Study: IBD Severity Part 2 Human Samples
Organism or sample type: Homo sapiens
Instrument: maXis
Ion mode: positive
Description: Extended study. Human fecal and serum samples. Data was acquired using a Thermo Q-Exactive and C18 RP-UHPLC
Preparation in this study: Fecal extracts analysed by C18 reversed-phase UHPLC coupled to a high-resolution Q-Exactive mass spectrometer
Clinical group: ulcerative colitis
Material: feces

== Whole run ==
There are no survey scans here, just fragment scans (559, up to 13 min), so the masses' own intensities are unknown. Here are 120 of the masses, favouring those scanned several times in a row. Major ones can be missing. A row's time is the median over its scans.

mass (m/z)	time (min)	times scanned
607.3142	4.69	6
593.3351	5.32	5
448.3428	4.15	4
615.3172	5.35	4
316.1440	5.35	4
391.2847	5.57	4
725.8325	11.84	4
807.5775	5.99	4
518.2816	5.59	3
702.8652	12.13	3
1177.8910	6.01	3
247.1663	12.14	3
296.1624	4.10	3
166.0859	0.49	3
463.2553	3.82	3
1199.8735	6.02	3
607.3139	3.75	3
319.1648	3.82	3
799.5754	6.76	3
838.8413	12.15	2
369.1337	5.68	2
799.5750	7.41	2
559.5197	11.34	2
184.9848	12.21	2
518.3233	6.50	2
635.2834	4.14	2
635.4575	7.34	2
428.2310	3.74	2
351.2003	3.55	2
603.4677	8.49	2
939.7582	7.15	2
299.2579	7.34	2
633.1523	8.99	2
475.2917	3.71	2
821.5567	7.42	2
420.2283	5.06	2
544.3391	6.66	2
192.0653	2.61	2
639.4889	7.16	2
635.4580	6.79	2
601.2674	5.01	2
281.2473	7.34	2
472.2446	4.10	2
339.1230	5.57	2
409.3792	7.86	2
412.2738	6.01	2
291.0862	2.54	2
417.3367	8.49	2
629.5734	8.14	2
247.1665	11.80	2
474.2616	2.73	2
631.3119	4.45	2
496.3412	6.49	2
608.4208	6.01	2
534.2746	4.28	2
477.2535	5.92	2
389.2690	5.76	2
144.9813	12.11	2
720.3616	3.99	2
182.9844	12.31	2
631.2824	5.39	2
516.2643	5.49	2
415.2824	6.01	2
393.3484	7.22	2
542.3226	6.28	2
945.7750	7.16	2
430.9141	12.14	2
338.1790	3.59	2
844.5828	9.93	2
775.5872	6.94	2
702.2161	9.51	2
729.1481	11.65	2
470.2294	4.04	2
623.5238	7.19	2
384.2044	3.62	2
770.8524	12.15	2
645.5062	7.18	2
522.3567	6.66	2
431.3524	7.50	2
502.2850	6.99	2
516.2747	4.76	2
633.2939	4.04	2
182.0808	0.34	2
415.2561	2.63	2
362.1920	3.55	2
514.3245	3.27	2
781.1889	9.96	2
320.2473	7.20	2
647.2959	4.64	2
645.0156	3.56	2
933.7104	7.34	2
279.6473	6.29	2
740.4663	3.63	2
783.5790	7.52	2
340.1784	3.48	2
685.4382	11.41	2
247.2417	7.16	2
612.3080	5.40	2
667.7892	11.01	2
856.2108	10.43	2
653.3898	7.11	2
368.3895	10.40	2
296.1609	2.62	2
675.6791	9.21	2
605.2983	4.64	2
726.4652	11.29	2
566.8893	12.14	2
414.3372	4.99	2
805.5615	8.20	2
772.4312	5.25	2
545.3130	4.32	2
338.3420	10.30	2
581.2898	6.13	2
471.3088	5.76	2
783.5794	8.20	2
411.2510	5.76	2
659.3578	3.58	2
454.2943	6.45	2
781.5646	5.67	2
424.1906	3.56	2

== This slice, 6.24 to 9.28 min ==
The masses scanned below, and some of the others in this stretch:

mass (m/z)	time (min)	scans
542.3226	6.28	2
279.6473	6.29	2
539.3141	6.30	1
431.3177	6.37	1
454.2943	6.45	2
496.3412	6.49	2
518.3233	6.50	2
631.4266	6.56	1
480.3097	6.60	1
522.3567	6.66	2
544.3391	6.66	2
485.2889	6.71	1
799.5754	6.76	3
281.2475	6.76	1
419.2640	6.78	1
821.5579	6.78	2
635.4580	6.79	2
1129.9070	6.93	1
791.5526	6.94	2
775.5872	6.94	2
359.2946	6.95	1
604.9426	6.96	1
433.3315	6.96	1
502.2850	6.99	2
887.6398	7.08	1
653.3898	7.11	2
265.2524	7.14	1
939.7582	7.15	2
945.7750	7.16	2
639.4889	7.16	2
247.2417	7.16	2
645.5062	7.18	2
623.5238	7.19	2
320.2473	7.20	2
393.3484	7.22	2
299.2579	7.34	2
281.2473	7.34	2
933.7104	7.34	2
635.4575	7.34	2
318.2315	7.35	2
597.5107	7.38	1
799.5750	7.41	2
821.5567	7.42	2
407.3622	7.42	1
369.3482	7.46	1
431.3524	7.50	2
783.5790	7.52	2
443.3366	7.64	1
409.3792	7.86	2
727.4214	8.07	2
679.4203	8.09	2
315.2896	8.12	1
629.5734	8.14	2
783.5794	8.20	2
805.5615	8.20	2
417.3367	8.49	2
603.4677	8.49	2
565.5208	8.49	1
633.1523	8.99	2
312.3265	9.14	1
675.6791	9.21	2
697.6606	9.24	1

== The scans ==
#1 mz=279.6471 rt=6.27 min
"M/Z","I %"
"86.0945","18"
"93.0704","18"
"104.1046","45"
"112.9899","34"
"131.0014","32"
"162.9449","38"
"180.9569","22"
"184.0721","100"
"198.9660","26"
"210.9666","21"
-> No confident match or formula.

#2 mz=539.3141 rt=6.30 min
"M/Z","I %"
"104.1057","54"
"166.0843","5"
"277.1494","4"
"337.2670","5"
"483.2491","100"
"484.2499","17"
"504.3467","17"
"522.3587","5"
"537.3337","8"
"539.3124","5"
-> Losses from the precursor: C4H8 to 483.2491. By mass alone: 104.1057 C5H14NO+.

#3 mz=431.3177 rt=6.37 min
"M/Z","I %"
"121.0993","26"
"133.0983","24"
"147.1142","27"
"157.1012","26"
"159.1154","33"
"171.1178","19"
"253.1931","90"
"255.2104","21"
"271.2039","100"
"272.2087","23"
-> C27H43O4+; most likely C27H42O4 as [M+H]+. No structure assigned. Confidence 0.96. Likely class: Steroids and steroid derivatives.
Peak assignments: 271.2039 = C19H27O+; 255.2104 = C19H27+; 253.1931 = C19H25+; 159.1154 = C12H15+; 147.1142 = C11H15+; 121.0993 = C9H13+

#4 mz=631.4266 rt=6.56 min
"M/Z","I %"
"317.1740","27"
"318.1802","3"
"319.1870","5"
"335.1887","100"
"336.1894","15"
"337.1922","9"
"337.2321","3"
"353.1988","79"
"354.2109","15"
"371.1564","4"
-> Tentative formulas, best first: C34H65O6P2+, score 0.09.

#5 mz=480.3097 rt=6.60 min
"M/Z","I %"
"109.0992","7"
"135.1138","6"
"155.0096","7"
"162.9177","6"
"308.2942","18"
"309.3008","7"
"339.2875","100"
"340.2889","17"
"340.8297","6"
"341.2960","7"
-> Lipid: LPE 18:1 (C23H46NO7P, [M+H]+).
Peak assignments: 339.2875 = C21H39O3+; 308.2942 = C20H38NO+; 155.0096 = C3H8O5P+; 109.0992 = C8H13+

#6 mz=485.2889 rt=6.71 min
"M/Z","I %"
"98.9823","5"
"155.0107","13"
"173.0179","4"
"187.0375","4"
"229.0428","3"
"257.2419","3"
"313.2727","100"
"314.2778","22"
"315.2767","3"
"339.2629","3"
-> Lipid LPG 16:0 (C22H45O9P, [M+H]+), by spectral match.
Peak assignments: 313.2727 = C19H37O3+

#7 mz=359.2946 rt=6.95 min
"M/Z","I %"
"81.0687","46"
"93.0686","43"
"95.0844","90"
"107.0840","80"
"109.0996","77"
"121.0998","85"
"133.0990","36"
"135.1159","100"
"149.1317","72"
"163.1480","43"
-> Ion formula C24H39O2+; adduct and structure open. Confidence 1.00. Likely class: Steroids and steroid derivatives.
Peak assignments: 149.1317 = C11H17+; 135.1159 = C10H15+; 133.0990 = C10H13+; 121.0998 = C9H13+; 109.0996 = C8H13+; 107.0840 = C8H11+; 95.0844 = C7H11+; 93.0686 = C7H9+; 81.0687 = C6H9+

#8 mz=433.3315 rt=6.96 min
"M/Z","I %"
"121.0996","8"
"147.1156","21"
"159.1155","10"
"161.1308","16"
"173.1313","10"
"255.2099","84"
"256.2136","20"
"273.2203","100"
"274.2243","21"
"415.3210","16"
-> Ion formula C27H45O4+; adduct and structure open. Confidence 1.00.
Peak assignments: 273.2203 = C19H29O+; 255.2099 = C19H27+; 173.1313 = C13H17+; 161.1308 = C12H17+; 159.1155 = C12H15+; 147.1156 = C11H15+; 121.0996 = C9H13+

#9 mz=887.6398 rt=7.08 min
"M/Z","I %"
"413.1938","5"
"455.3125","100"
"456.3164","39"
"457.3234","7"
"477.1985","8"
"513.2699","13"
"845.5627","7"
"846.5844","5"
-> Best ion formula, uncertain: C54H88NaO8+. This ion alone may not settle the call. Confidence 0.62.
Peak assignments: 413.1938 = C24H29O6+

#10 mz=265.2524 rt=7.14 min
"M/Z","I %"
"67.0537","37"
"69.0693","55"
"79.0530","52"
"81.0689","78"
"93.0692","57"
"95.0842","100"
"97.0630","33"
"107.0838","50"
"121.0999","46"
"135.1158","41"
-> Ion formula C18H33O+; adduct and structure open. Confidence 1.00.
Peak assignments: 135.1158 = C10H15+; 121.0999 = C9H13+; 107.0838 = C8H11+; 97.0630 = C6H9O+; 95.0842 = C7H11+; 93.0692 = C7H9+; 81.0689 = C6H9+; 79.0530 = C6H7+; 69.0693 = C5H9+; 67.0537 = C5H7+

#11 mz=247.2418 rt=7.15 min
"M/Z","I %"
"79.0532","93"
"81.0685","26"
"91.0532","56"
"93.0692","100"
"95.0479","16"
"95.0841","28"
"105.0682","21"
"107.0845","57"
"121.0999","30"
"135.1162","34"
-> Ion formula C18H31+; adduct and structure open. Confidence 0.99.
Peak assignments: 135.1162 = C10H15+; 121.0999 = C9H13+; 107.0845 = C8H11+; 105.0682 = C8H9+; 95.0841 = C7H11+; 93.0692 = C7H9+; 91.0532 = C7H7+; 81.0685 = C6H9+; 79.0532 = C6H7+
Structure candidates for C18H32O [M+H-H2O]+, most likely first: octadeca-7,9,12-trien-6-ol, CCCCCC=CCC=CC=CC(O)CCCCC, p=9%; octadeca-9,12,15-trien-8-ol, CCC=CCC=CCC=CC(O)CCCCCCC, p=4%; CCCCCCCCC=CCC=CC=CC(O)CC (in silico), p=3%; other, p=84%

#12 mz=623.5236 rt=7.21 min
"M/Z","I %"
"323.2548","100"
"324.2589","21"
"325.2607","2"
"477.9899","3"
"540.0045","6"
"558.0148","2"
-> Ion formula C36H72NaO6+; adduct and structure open. Confidence 0.96.

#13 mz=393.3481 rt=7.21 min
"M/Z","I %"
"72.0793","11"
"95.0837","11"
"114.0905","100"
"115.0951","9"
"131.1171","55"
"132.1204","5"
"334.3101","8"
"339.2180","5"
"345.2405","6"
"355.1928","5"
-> C24H45N2O2+; most likely C24H44N2O2 as [M+H]+. No structure assigned. Confidence 0.87.
Peak assignments: 131.1171 = C6H15N2O+; 114.0905 = C6H12NO+; 95.0837 = C7H11+; 72.0793 = C4H10N+

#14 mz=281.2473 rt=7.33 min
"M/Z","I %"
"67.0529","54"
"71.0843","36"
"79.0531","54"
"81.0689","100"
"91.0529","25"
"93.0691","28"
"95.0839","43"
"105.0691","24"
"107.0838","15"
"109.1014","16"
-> Ion formula C18H33O2+; adduct and structure open. Confidence 1.00.
Peak assignments: 109.1014 = C8H13+; 107.0838 = C8H11+; 105.0691 = C8H9+; 95.0839 = C7H11+; 93.0691 = C7H9+; 91.0529 = C7H7+; 81.0689 = C6H9+; 79.0531 = C6H7+; 71.0843 = C5H11+; 67.0529 = C5H7+

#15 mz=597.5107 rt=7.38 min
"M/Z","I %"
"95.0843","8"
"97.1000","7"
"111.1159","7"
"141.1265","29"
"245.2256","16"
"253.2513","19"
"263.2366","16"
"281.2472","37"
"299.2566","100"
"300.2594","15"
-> Ion formula C36H69O6+; adduct and structure open. Confidence 0.94.
Peak assignments: 299.2566 = C18H35O3+; 263.2366 = C18H31O+; 253.2513 = C17H33O+; 245.2256 = C18H29+; 141.1265 = C9H17O+; 111.1159 = C8H15+; 97.1000 = C7H13+; 95.0843 = C7H11+

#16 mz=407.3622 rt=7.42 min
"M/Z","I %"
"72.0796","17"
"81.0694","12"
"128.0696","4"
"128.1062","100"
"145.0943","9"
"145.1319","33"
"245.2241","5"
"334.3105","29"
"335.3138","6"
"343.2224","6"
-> C25H47N2O2+; most likely C25H46N2O2 as [M+H]+. No structure assigned. Confidence 0.94.
Peak assignments: 245.2241 = C18H29+; 145.1319 = C7H17N2O+; 128.1062 = C7H14NO+; 128.0696 = C6H10NO2+; 81.0694 = C6H9+; 72.0796 = C4H10N+
Structure candidates for C25H46N2O2 [M+H]+, most likely first: CCCCCC=CCC=CCCCCCCCC(=O)NCCCCNC(=O)CC (in silico), p=15%; other, p=85%

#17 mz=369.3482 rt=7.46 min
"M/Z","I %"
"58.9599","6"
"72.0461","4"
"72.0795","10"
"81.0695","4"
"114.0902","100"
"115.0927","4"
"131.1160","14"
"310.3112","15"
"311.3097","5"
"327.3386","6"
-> Tentatively CCCCCCCCCCCCCCCC(=O)NCCCCNC(C)=O or a related isomer (C22H44N2O2, [M+H]+). This structure is predicted, not taken from a compound database. Confidence 0.76.
Peak assignments: 131.1160 = C6H15N2O+; 114.0902 = C6H12NO+; 81.0695 = C6H9+; 72.0795 = C4H10N+

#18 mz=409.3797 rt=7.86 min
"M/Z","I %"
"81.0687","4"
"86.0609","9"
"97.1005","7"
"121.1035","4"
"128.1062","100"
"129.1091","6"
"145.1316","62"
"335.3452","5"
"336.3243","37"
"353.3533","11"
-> C25H49N2O2+; most likely C25H48N2O2 as [M+H]+. No structure assigned. Confidence 0.95.
Peak assignments: 336.3243 = C22H42NO+ loss of C3H7NO; 145.1316 = C7H17N2O+; 128.1062 = C7H14NO+; 97.1005 = C7H13+; 81.0687 = C6H9+

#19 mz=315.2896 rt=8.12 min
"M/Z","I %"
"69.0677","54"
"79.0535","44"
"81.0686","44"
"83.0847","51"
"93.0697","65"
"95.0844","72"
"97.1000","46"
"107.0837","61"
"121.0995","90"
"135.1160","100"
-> C19H39O3+; most likely C19H38O3 as [M+H]+. No structure assigned. Confidence 0.91.
Peak assignments: 135.1160 = C10H15+; 121.0995 = C9H13+; 107.0837 = C8H11+; 97.1000 = C7H13+; 95.0844 = C7H11+; 93.0697 = C7H9+; 83.0847 = C6H11+; 81.0686 = C6H9+; 79.0535 = C6H7+

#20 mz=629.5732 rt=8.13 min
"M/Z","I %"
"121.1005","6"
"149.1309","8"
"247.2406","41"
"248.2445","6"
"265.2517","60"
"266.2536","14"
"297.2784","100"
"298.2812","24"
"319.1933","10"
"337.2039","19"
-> Ion formula C38H77O6+; adduct and structure open. Confidence 0.99.
Peak assignments: 297.2784 = C19H37O2+; 265.2517 = C18H33O+; 247.2406 = C18H31+; 149.1309 = C11H17+; 121.1005 = C9H13+

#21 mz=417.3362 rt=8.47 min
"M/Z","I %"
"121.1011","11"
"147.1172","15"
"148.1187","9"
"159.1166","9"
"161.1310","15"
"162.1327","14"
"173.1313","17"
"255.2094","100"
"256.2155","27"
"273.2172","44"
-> [M+H]+ of C27H44O3. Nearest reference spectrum Tigogenin, CC1CCC2(OC1)OC1CC3C4CCC5CC(O)CCC5(C)C4CCC3(C)C1C2C; the fit is partial, so an isomer is as likely.
Peak assignments: 273.2172 = C19H29O+; 255.2094 = C19H27+; 173.1313 = C13H17+; 161.1310 = C12H17+; 159.1166 = C12H15+; 121.1011 = C9H13+

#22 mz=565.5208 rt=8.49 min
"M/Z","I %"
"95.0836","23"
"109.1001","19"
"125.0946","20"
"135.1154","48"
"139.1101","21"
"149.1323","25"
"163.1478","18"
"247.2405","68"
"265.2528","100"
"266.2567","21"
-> Ion formula C36H69O4+; adduct and structure open. Confidence 1.00. Likely class: Fatty Acyls.
Peak assignments: 247.2405 = C18H31+; 163.1478 = C12H19+; 149.1323 = C11H17+; 139.1101 = C9H15O+; 135.1154 = C10H15+; 125.0946 = C8H13O+; 109.1001 = C8H13+; 95.0836 = C7H11+

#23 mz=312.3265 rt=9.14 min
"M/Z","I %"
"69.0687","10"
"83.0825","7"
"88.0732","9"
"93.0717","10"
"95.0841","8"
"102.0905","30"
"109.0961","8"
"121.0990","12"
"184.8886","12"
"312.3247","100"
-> C20H42NO+; most likely C20H41NO as [M+H]+. No structure assigned. Confidence 0.97.
Peak assignments: 312.3247 = C20H42NO+ (precursor); 121.0990 = C9H13+; 102.0905 = C5H12NO+; 95.0841 = C7H11+; 69.0687 = C5H9+
Structure candidates for C20H41NO [M+H]+, most likely first: Icosanamide, CCCCCCCCCCCCCCCCCCCC(N)=O, p=22%; other, p=78%

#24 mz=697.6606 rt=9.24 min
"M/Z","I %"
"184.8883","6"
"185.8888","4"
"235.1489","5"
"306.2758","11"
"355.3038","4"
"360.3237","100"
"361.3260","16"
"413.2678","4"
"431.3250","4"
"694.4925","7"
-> Ion formula C44H86N2NaO2+; adduct and structure open. This ion alone may not settle the call. Confidence 0.93.
Peak assignments: 360.3237 = C24H42NO+

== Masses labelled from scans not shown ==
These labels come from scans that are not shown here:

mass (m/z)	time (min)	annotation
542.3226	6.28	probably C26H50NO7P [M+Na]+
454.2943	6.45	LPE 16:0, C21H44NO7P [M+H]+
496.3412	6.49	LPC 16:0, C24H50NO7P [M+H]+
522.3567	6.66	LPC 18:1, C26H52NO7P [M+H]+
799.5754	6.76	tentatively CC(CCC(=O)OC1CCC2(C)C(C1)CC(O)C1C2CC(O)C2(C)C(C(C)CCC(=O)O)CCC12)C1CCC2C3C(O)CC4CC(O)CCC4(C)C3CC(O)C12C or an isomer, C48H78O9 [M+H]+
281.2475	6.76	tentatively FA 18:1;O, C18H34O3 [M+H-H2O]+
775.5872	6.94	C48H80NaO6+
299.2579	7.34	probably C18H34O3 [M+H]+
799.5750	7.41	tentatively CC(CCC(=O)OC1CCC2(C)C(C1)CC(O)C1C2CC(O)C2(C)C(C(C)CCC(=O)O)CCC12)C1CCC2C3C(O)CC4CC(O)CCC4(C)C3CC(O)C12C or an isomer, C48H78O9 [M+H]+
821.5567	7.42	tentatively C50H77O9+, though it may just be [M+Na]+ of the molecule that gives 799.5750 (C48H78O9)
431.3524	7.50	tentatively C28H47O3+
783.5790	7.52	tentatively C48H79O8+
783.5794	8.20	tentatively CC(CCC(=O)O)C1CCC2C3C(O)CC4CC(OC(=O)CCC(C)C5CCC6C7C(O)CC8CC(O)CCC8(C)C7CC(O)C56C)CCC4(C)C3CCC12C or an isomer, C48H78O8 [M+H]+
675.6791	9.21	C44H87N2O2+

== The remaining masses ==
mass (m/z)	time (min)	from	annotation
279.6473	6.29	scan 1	unlabelled
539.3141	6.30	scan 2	unlabelled
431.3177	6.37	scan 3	probably C27H42O4 [M+H]+
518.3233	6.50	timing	probably [M+Na]+ of the molecule that gives 496.3412 (LPC 16:0)
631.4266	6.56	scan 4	unlabelled
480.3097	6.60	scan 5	LPE 18:1, C23H46NO7P [M+H]+
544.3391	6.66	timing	probably [M+Na]+ of the molecule that gives 522.3567 (LPC 18:1)
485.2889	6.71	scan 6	putatively LPG 16:0, C22H45O9P [M+H]+
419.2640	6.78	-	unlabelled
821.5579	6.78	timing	probably [M+Na]+ of the molecule that gives 799.5754 (C48H78O9)
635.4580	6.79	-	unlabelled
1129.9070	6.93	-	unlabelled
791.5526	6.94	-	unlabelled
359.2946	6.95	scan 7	C24H39O2+
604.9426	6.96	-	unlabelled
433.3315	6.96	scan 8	C27H45O4+
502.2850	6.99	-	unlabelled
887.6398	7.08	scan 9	tentatively C54H88NaO8+
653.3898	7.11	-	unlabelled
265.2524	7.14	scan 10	C18H33O+
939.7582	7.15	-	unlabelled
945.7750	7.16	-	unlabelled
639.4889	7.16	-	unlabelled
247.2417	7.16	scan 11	C18H31+
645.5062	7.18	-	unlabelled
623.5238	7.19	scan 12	C36H72NaO6+
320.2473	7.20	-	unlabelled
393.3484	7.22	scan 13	probably C24H44N2O2 [M+H]+
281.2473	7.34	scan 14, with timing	probably [M+H-H2O]+ of the molecule that gives 299.2579 (C18H34O3)
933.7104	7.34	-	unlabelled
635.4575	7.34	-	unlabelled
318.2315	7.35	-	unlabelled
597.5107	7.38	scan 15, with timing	probably [2M+H]+ of the molecule that gives 299.2579 (C18H34O3)
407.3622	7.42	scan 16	probably C25H46N2O2 [M+H]+
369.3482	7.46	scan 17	tentatively CCCCCCCCCCCCCCCC(=O)NCCCCNC(C)=O or an isomer, C22H44N2O2 [M+H]+
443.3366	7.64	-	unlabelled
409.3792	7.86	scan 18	probably C25H48N2O2 [M+H]+
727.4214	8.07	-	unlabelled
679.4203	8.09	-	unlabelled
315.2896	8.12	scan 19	probably C19H38O3 [M+H]+
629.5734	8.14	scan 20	C38H77O6+
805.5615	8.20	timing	probably [M+Na]+ of the molecule that gives 783.5794 (C48H78O8)
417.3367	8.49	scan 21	tentatively Tigogenin or an isomer, C27H44O3 [M+H]+
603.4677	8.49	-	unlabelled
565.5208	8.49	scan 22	C36H69O4+
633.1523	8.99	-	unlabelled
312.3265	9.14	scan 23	probably C20H41NO [M+H]+
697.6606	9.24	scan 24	probably C44H86N2NaO2+

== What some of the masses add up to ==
- At 6.49 min, 2 masses probably come from one molecule, LPC 16:0 (C24H50NO7P): 496.3412 [M+H]+ and 518.3233 [M+Na]+.
- At 6.66 min, 2 masses probably come from one molecule, LPC 18:1 (C26H52NO7P): 522.3567 [M+H]+ and 544.3391 [M+Na]+.
- At 6.76 min, 2 masses probably come from one molecule, tentatively CC(CCC(=O)OC1CCC2(C)C(C1)CC(O)C1C2CC(O)C2(C)C(C(C)CCC(=O)O)CCC12)C1CCC2C3C(O)CC4CC(O)CCC4(C)C3CC(O)C12C or an isomer (C48H78O9): 799.5754 [M+H]+ and 821.5579 [M+Na]+.
- At 7.34 min, 3 masses probably come from one molecule, C18H34O3: 299.2579 [M+H]+, 281.2473 [M+H-H2O]+ and 597.5107 [2M+H]+.
- At 8.20 min, 2 masses probably come from one molecule, tentatively CC(CCC(=O)O)C1CCC2C3C(O)CC4CC(OC(=O)CCC(C)C5CCC6C7C(O)CC8CC(O)CCC8(C)C7CC(O)C56C)CCC4(C)C3CCC12C or an isomer (C48H78O8): 783.5794 [M+H]+ and 805.5615 [M+Na]+.